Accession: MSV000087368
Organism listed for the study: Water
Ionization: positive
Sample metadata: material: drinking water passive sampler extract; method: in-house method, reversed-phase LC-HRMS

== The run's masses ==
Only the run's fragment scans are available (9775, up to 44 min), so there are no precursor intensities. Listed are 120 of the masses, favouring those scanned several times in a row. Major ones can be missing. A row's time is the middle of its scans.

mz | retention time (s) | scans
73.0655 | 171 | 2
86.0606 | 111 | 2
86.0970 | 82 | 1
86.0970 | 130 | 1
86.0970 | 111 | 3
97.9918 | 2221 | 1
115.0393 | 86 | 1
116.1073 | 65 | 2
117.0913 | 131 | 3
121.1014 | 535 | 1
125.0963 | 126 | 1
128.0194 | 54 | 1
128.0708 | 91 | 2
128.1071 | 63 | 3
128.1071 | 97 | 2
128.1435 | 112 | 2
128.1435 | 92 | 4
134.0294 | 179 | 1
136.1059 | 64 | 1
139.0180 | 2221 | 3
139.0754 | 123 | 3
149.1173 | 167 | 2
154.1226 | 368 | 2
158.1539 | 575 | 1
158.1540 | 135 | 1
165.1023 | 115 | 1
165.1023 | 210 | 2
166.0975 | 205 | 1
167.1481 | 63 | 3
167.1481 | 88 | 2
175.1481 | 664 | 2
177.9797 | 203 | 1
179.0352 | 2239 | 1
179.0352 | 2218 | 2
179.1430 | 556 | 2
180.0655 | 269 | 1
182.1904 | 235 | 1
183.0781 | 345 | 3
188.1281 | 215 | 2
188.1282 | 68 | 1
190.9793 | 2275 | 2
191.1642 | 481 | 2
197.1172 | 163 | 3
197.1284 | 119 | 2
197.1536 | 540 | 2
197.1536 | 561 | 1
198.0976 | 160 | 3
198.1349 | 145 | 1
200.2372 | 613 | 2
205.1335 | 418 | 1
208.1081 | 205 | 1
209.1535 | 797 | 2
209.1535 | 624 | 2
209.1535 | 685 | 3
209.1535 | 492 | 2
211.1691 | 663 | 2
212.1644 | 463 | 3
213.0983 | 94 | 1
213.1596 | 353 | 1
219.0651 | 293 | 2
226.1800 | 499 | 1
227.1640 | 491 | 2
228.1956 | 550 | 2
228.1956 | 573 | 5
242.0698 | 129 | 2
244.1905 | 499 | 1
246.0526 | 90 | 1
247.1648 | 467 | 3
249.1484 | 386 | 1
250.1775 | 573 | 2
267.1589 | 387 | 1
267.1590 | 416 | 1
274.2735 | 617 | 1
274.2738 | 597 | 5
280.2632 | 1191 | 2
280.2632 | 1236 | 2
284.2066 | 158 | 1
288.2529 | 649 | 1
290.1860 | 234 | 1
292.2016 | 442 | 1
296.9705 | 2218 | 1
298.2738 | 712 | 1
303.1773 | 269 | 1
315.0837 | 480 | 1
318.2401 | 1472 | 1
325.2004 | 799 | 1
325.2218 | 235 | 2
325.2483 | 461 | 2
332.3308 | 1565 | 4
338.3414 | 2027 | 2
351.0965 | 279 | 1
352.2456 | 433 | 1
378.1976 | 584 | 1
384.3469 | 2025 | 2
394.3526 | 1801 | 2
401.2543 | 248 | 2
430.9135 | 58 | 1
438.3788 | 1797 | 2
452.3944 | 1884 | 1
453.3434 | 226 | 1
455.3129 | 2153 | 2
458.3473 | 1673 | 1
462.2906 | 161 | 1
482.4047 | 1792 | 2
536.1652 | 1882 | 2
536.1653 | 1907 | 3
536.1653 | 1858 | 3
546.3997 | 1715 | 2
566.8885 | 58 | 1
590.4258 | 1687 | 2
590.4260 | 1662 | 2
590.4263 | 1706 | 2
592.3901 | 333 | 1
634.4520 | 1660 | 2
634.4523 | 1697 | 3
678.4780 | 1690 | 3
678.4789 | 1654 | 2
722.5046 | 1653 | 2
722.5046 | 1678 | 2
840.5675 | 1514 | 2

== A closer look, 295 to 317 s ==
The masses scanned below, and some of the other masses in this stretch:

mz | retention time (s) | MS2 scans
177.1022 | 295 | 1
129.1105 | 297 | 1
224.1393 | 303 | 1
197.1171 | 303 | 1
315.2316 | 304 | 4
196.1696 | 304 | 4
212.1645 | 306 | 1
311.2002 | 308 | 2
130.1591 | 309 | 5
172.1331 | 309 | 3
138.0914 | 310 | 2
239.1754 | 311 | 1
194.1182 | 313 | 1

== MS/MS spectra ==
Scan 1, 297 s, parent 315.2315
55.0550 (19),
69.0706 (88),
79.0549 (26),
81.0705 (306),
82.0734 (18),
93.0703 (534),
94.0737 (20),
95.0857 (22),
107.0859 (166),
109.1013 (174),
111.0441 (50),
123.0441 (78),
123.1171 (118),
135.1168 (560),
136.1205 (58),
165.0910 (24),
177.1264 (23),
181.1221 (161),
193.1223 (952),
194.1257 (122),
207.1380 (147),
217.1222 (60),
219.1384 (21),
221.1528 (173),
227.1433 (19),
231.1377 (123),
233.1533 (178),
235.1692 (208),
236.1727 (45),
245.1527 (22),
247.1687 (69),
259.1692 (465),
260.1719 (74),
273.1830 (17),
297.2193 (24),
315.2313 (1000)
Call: Ion C21H31O2+, likely [M+H]+ of C21H30O2; structure open. Estimated probability 0.95.
Fragment ions:
  69.0706 = C5H9+
  81.0705 = C6H9+
  93.0703 = C7H9+
  107.0859 = C8H11+
  109.1013 = C8H13+
  111.0441 = C6H7O2+
  123.0441 = C7H7O2+
  123.1171 = C9H15+
  135.1168 = C10H15+
  181.1221 = C11H17O2+
  193.1223 = C12H17O2+
  207.1380 = C13H19O2+
  217.1222 = C14H17O2+ (C7H14 lost)
  221.1528 = C14H21O2+ (C7H10 lost)
  231.1377 = C15H19O2+ (C6H12 lost)
  233.1533 = C15H21O2+ (C6H10 lost)
  235.1692 = C15H23O2+ (C6H8 lost)
  247.1687 = C16H23O2+ (C5H8 lost)
  259.1692 = C17H23O2+ (C4H8 lost)
  315.2313 = C21H31O2+ precursor
Structure candidates for C21H30O2 [M+H]+, most likely first:
  delta9-Tetrahydrocannabinol, CCCCCc1cc(O)c2c(c1)OC(C)(C)C1CCC(C)=CC21, p=21%
  Cannabidiol, C=C(C)C1CCC(C)=CC1c1c(O)cc(CCCCC)cc1O, p=19%
  Isotetrahydrocannabinol, C=C(C)C1CCC2(C)CC1c1c(O)cc(CCCCC)cc1O2, p=4%
  C=C(C)C1CCC=C(C)C1c1c(O)cc(CCCCC)cc1O, p=4%
  CC=CC1CCC(C)=CC1c1c(O)cc(CCCCC)cc1O, p=4%
  none of these, p=48%

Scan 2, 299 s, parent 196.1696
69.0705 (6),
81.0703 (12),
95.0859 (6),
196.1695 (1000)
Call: The ion is C12H22NO+. Estimated probability 0.99.
Fragment ions:
  69.0705 = C5H9+
  81.0703 = C6H9+
  95.0859 = C7H11+
  196.1695 = C12H22NO+ precursor

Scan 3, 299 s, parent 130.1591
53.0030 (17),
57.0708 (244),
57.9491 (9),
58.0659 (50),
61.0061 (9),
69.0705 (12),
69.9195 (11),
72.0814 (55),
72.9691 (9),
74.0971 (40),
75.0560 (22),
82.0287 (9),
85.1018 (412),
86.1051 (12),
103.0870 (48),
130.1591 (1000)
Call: The ion is C8H20N+. Estimated probability 0.97.
Fragment ions:
  57.0708 = C4H9+ (C4H11N lost)
  58.0659 = C3H8N+ (C5H12 lost)
  72.0814 = C4H10N+ (C4H10 lost)
  74.0971 = C4H12N+ (C4H8 lost)
  85.1018 = C6H13+ (C2H7N lost)
  130.1591 = C8H20N+ precursor

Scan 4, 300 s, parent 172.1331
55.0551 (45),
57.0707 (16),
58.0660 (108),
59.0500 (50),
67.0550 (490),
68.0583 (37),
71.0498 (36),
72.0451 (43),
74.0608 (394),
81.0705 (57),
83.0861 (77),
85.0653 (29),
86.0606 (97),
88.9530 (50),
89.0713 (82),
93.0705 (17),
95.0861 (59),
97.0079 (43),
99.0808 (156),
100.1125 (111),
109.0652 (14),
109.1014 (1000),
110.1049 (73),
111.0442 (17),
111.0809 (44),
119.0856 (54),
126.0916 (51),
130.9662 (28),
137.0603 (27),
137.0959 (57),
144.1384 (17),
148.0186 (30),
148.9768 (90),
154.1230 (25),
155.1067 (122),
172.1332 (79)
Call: The ion is C9H18NO2+. Estimated probability 1.00.
Fragment ions:
  55.0551 = C4H7+
  59.0500 = C3H7O+
  67.0550 = C5H7+
  81.0705 = C6H9+ (C3H9NO2 lost)
  83.0861 = C6H11+ (C3H7NO2 lost)
  95.0861 = C7H11+ (C2H7NO2 lost)
  99.0808 = C6H11O+ (C3H7NO lost)
  109.1014 = C8H13+ (CH5NO2 lost)
  111.0809 = C7H11O+ (C2H7NO lost)
  119.0856 = C9H11+ (2 H2O + NH3 lost)
  137.0959 = C9H13O+ (H2O + NH3 lost)
  155.1067 = C9H15O2+ (NH3 lost)
  172.1332 = C9H18NO2+ precursor

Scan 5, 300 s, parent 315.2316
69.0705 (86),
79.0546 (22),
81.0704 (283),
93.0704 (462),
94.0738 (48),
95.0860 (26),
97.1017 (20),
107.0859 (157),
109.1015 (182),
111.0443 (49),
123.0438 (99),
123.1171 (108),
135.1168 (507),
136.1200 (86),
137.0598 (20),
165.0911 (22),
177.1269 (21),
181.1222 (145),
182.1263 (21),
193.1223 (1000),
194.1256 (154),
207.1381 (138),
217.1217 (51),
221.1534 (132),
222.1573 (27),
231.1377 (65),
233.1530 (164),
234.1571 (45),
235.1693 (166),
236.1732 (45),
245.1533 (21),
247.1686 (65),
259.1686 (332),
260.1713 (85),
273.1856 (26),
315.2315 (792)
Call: Ion C21H31O2+, likely [M+H]+ of C21H30O2; structure open. Estimated probability 0.95.
Fragment ions:
  69.0705 = C5H9+
  81.0704 = C6H9+
  93.0704 = C7H9+
  107.0859 = C8H11+
  109.1015 = C8H13+
  111.0443 = C6H7O2+
  123.0438 = C7H7O2+
  123.1171 = C9H15+
  135.1168 = C10H15+
  181.1222 = C11H17O2+
  193.1223 = C12H17O2+
  207.1381 = C13H19O2+
  217.1217 = C14H17O2+ (C7H14 lost)
  221.1534 = C14H21O2+ (C7H10 lost)
  231.1377 = C15H19O2+ (C6H12 lost)
  233.1530 = C15H21O2+ (C6H10 lost)
  235.1693 = C15H23O2+ (C6H8 lost)
  247.1686 = C16H23O2+ (C5H8 lost)
  259.1686 = C17H23O2+ (C4H8 lost)
  315.2315 = C21H31O2+ precursor
Structure candidates for C21H30O2 [M+H]+, most likely first:
  delta9-Tetrahydrocannabinol, CCCCCc1cc(O)c2c(c1)OC(C)(C)C1CCC(C)=CC21, p=21%
  Cannabidiol, C=C(C)C1CCC(C)=CC1c1c(O)cc(CCCCC)cc1O, p=19%
  Isotetrahydrocannabinol, C=C(C)C1CCC2(C)CC1c1c(O)cc(CCCCC)cc1O2, p=4%
  C=C(C)C1CCC=C(C)C1c1c(O)cc(CCCCC)cc1O, p=4%
  CC=CC1CCC(C)=CC1c1c(O)cc(CCCCC)cc1O, p=4%
  none of these, p=48%

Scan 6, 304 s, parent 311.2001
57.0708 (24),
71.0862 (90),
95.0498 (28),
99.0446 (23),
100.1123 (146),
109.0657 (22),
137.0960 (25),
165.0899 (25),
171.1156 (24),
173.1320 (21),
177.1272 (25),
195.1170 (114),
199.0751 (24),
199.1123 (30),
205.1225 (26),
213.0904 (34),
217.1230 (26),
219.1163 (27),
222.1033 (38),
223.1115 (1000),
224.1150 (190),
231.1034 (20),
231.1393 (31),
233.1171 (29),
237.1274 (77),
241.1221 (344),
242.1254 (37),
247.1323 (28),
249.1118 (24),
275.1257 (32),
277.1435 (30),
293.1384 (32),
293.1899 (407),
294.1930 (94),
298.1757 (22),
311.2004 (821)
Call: Cannabinol, CCCCCc1cc(O)c2c(c1)OC(C)(C)c1ccc(C)cc1-2 or a close isomer (C21H26O2, [M+H]+). Estimated probability 0.97.
Fragment ions:
  71.0862 = C5H11+
  195.1170 = C15H15+
  223.1115 = C16H15O+ (C5H12O lost)
  237.1274 = C17H17O+ (C4H10O lost)
  241.1221 = C16H17O2+ (C5H10 lost)
  293.1899 = C21H25O+ (H2O lost)
  311.2004 = C21H27O2+ precursor
Structure candidates for C21H26O2 [M+H]+, most likely first:
  Cannabinol, CCCCCc1cc(O)c2c(c1)OC(C)(C)c1ccc(C)cc1-2, p=36%
  Cannabinodiol, C=C(C)c1ccc(C)cc1-c1c(O)cc(CCCCC)cc1O, p=5%
  6,6,10-trimethyl-3-pentylbenzo[c]chromen-1-ol, CCCCCc1cc(O)c2c(c1)OC(C)(C)c1cccc(C)c1-2, p=4%
  none of these, p=55%

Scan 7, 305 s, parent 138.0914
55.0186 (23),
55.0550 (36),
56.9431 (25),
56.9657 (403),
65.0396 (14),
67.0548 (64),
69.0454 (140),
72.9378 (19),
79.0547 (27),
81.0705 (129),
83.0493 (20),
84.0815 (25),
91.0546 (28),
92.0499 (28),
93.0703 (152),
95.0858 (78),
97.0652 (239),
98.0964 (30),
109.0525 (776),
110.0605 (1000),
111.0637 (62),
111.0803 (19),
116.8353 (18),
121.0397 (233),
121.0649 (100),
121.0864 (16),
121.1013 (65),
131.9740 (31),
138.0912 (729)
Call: Ion C8H12NO+, likely [M+H]+ of C8H11NO; structure open. Estimated probability 0.93.
Fragment ions:
  67.0548 = C5H7+ (C3H5NO lost)
  81.0705 = C6H9+ (C2H3NO lost)
  93.0703 = C7H9+ (CH3NO lost)
  95.0858 = C7H11+ (HNCO lost)
  97.0652 = C6H9O+ (C2H3N lost)
  109.0525 = C6H7NO+•
  110.0605 = C6H8NO+ (C2H4 lost)
  121.0649 = C8H9O+ (NH3 lost)
  138.0912 = C8H12NO+ precursor
Structure candidates for C8H11NO [M+H]+, most likely first:
  4-(ethylamino)phenol, CCNc1ccc(O)cc1, p=15%
  none of these, p=85%

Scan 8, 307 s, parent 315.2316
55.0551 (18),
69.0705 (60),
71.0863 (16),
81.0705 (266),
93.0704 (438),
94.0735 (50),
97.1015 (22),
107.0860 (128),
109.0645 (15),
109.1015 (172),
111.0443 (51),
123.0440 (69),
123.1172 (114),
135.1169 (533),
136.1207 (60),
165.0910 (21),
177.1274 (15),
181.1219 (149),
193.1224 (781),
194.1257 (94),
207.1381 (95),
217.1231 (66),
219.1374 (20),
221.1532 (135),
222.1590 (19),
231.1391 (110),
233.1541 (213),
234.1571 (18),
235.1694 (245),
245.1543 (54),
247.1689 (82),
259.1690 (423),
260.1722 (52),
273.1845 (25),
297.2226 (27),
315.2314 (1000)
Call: Ion C21H31O2+, likely [M+H]+ of C21H30O2; structure open. Estimated probability 0.95.
Fragment ions:
  69.0705 = C5H9+
  81.0705 = C6H9+
  93.0704 = C7H9+
  107.0860 = C8H11+
  109.1015 = C8H13+
  111.0443 = C6H7O2+
  123.0440 = C7H7O2+
  123.1172 = C9H15+
  135.1169 = C10H15+
  181.1219 = C11H17O2+
  193.1224 = C12H17O2+
  207.1381 = C13H19O2+
  217.1231 = C14H17O2+ (C7H14 lost)
  221.1532 = C14H21O2+ (C7H10 lost)
  233.1541 = C15H21O2+ (C6H10 lost)
  235.1694 = C15H23O2+ (C6H8 lost)
  245.1543 = C16H21O2+ (C5H10 lost)
  247.1689 = C16H23O2+ (C5H8 lost)
  259.1690 = C17H23O2+ (C4H8 lost)
  315.2314 = C21H31O2+ precursor
Structure candidates for C21H30O2 [M+H]+, most likely first:
  delta9-Tetrahydrocannabinol, CCCCCc1cc(O)c2c(c1)OC(C)(C)C1CCC(C)=CC21, p=21%
  Cannabidiol, C=C(C)C1CCC(C)=CC1c1c(O)cc(CCCCC)cc1O, p=19%
  Isotetrahydrocannabinol, C=C(C)C1CCC2(C)CC1c1c(O)cc(CCCCC)cc1O2, p=4%
  C=C(C)C1CCC=C(C)C1c1c(O)cc(CCCCC)cc1O, p=4%
  CC=CC1CCC(C)=CC1c1c(O)cc(CCCCC)cc1O, p=4%
  none of these, p=48%

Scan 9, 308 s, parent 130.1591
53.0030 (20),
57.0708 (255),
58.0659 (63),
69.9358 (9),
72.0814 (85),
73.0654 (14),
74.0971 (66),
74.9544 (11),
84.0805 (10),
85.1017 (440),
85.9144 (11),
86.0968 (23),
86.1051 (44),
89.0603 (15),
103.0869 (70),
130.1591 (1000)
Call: The ion is C8H20N+. Estimated probability 0.97.
Fragment ions:
  57.0708 = C4H9+ (C4H11N lost)
  58.0659 = C3H8N+ (C5H12 lost)
  72.0814 = C4H10N+ (C4H10 lost)
  74.0971 = C4H12N+ (C4H8 lost)
  85.1017 = C6H13+ (C2H7N lost)
  86.0968 = C5H12N+ (C3H8 lost)
  130.1591 = C8H20N+ precursor

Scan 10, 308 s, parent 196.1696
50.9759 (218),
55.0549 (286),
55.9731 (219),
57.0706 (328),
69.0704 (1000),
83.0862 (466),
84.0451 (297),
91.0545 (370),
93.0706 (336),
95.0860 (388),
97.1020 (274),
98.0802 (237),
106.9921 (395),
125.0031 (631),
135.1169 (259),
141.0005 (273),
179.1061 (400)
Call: The ion is C12H22NO+. Estimated probability 1.00.
Fragment ions:
  55.0549 = C4H7+
  57.0706 = C4H9+
  69.0704 = C5H9+
  83.0862 = C6H11+
  84.0451 = C4H6NO+
  91.0545 = C7H7+
  93.0706 = C7H9+
  95.0860 = C7H11+
  97.1020 = C7H13+ (C5H9NO lost)
  135.1169 = C10H15+ (C2H7NO lost)

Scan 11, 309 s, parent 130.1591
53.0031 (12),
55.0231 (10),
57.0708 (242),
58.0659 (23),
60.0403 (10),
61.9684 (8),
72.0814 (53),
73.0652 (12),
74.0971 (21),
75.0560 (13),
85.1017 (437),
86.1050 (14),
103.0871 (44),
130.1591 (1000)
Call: The ion is C8H20N+. Estimated probability 0.97.
Fragment ions:
  57.0708 = C4H9+ (C4H11N lost)
  58.0659 = C3H8N+ (C5H12 lost)
  72.0814 = C4H10N+ (C4H10 lost)
  74.0971 = C4H12N+ (C4H8 lost)
  85.1017 = C6H13+ (C2H7N lost)
  130.1591 = C8H20N+ precursor

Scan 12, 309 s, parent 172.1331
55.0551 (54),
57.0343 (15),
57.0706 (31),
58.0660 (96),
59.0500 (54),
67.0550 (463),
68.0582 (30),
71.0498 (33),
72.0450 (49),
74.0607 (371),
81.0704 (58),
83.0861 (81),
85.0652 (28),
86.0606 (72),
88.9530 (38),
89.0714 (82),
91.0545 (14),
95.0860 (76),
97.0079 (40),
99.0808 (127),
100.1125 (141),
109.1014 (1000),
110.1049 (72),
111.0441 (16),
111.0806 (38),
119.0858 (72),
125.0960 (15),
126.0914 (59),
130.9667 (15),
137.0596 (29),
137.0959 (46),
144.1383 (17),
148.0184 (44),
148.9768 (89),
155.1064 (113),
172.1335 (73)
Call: The ion is C9H18NO2+. Estimated probability 1.00.
Fragment ions:
  55.0551 = C4H7+
  59.0500 = C3H7O+
  67.0550 = C5H7+
  81.0704 = C6H9+ (C3H9NO2 lost)
  83.0861 = C6H11+ (C3H7NO2 lost)
  95.0860 = C7H11+ (C2H7NO2 lost)
  99.0808 = C6H11O+ (C3H7NO lost)
  109.1014 = C8H13+ (CH5NO2 lost)
  119.0858 = C9H11+ (2 H2O + NH3 lost)
  137.0959 = C9H13O+ (H2O + NH3 lost)
  155.1064 = C9H15O2+ (NH3 lost)
  172.1335 = C9H18NO2+ precursor

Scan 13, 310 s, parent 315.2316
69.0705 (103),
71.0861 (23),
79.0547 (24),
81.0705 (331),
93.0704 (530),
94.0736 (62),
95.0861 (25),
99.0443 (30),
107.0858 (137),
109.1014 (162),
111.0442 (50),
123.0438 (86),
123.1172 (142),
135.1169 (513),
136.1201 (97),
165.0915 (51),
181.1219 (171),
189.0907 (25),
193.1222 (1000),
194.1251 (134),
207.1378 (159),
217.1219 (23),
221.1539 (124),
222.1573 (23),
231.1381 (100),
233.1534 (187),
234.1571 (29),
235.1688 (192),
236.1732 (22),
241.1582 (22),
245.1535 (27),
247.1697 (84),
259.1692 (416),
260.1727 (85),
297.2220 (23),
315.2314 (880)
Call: Ion C21H31O2+, likely [M+H]+ of C21H30O2; structure open. Estimated probability 0.95.
Fragment ions:
  69.0705 = C5H9+
  81.0705 = C6H9+
  93.0704 = C7H9+
  107.0858 = C8H11+
  109.1014 = C8H13+
  111.0442 = C6H7O2+
  123.0438 = C7H7O2+
  123.1172 = C9H15+
  135.1169 = C10H15+
  165.0915 = C10H13O2+
  181.1219 = C11H17O2+
  193.1222 = C12H17O2+
  207.1378 = C13H19O2+
  221.1539 = C14H21O2+ (C7H10 lost)
  231.1381 = C15H19O2+ (C6H12 lost)
  233.1534 = C15H21O2+ (C6H10 lost)
  235.1688 = C15H23O2+ (C6H8 lost)
  247.1697 = C16H23O2+ (C5H8 lost)
  259.1692 = C17H23O2+ (C4H8 lost)
  315.2314 = C21H31O2+ precursor
Structure candidates for C21H30O2 [M+H]+, most likely first:
  delta9-Tetrahydrocannabinol, CCCCCc1cc(O)c2c(c1)OC(C)(C)C1CCC(C)=CC21, p=21%
  Cannabidiol, C=C(C)C1CCC(C)=CC1c1c(O)cc(CCCCC)cc1O, p=19%
  Isotetrahydrocannabinol, C=C(C)C1CCC2(C)CC1c1c(O)cc(CCCCC)cc1O2, p=4%
  C=C(C)C1CCC=C(C)C1c1c(O)cc(CCCCC)cc1O, p=4%
  CC=CC1CCC(C)=CC1c1c(O)cc(CCCCC)cc1O, p=4%
  none of these, p=48%

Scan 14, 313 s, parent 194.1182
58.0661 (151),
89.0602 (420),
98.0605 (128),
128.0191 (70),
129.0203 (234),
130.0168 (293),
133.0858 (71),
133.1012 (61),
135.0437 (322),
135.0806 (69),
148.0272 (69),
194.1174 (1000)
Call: Ion C11H16NO2+, likely [M+H]+ of C11H15NO2; structure open. Estimated probability 0.91.
Fragment ions:
  58.0661 = C3H8N+
  98.0605 = C5H8NO+ (C6H8O lost)
  133.1012 = C10H13+ (CH3NO2 lost)
  135.0437 = C8H7O2+ (C3H9N lost)
  135.0806 = C9H11O+ (C2H5NO lost)
  194.1174 = C11H16NO2+ precursor
Structure candidates for C11H15NO2 [M+H]+, most likely first:
  CNC(C)Cc1cccc(C(=O)O)c1 (in silico), p=7%
  1,3-Benzodioxolylbutanamine, CCC(N)Cc1ccc2c(c1)OCO2, p=4%
  none of these, p=89%

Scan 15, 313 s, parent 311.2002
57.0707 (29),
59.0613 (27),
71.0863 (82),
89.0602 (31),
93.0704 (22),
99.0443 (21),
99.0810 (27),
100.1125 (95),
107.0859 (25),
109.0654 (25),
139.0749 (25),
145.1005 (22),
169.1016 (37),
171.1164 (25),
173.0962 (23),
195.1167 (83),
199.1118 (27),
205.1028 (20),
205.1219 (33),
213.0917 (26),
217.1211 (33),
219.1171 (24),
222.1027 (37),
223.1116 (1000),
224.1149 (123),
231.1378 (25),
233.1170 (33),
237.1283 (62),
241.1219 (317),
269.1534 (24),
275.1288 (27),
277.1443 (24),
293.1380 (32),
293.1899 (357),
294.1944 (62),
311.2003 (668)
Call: Cannabinol, CCCCCc1cc(O)c2c(c1)OC(C)(C)c1ccc(C)cc1-2 or a close isomer (C21H26O2, [M+H]+). Estimated probability 0.96. Class: Benzopyrans.
Fragment ions:
  71.0863 = C5H11+
  195.1167 = C15H15+
  223.1116 = C16H15O+ (C5H12O lost)
  237.1283 = C17H17O+ (C4H10O lost)
  241.1219 = C16H17O2+ (C5H10 lost)
  293.1899 = C21H25O+ (H2O lost)
  311.2003 = C21H27O2+ precursor
Structure candidates for C21H26O2 [M+H]+, most likely first:
  Cannabinol, CCCCCc1cc(O)c2c(c1)OC(C)(C)c1ccc(C)cc1-2, p=36%
  Cannabinodiol, C=C(C)c1ccc(C)cc1-c1c(O)cc(CCCCC)cc1O, p=5%
  6,6,10-trimethyl-3-pentylbenzo[c]chromen-1-ol, CCCCCc1cc(O)c2c(c1)OC(C)(C)c1cccc(C)c1-2, p=4%
  none of these, p=55%

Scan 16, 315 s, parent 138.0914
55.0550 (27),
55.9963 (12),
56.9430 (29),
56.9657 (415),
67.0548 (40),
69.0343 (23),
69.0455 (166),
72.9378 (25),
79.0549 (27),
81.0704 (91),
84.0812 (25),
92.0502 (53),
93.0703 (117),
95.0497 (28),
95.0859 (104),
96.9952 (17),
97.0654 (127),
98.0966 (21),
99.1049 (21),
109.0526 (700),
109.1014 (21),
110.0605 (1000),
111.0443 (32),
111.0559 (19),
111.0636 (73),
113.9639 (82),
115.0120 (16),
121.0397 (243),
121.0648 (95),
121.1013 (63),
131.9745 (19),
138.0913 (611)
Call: Ion C8H12NO+, likely [M+H]+ of C8H11NO; structure open. Estimated probability 0.94.
Fragment ions:
  81.0704 = C6H9+ (C2H3NO lost)
  92.0502 = C6H6N+ (C2H6O lost)
  93.0703 = C7H9+ (CH3NO lost)
  95.0859 = C7H11+ (HNCO lost)
  97.0654 = C6H9O+ (C2H3N lost)
  109.0526 = C6H7NO+•
  110.0605 = C6H8NO+ (C2H4 lost)
  121.0648 = C8H9O+ (NH3 lost)
  138.0913 = C8H12NO+ precursor
Structure candidates for C8H11NO [M+H]+, most likely first:
  4-(ethylamino)phenol, CCNc1ccc(O)cc1, p=15%
  none of these, p=85%

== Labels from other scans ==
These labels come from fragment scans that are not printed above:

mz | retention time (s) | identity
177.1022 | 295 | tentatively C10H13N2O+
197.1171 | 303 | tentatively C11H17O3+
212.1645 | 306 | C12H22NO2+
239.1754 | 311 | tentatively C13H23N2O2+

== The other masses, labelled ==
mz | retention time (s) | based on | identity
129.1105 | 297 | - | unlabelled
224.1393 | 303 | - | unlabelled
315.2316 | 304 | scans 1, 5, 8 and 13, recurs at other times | probably C21H30O2 [M+H]+ (perhaps background, or a peak's tail)
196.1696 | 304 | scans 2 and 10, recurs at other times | C12H22NO+ (perhaps background, or a peak's tail)
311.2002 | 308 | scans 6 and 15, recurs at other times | Cannabinol or an isomer, C21H26O2 [M+H]+ (perhaps background, or a peak's tail)
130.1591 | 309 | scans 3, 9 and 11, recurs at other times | C8H20N+ (perhaps background, or a peak's tail)
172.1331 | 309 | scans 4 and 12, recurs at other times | C9H18NO2+ (perhaps background, or a peak's tail)
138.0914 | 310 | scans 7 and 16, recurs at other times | probably C8H11NO [M+H]+ (perhaps background, or a peak's tail)
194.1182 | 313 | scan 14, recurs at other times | probably C11H15NO2 [M+H]+ (perhaps background, or a peak's tail)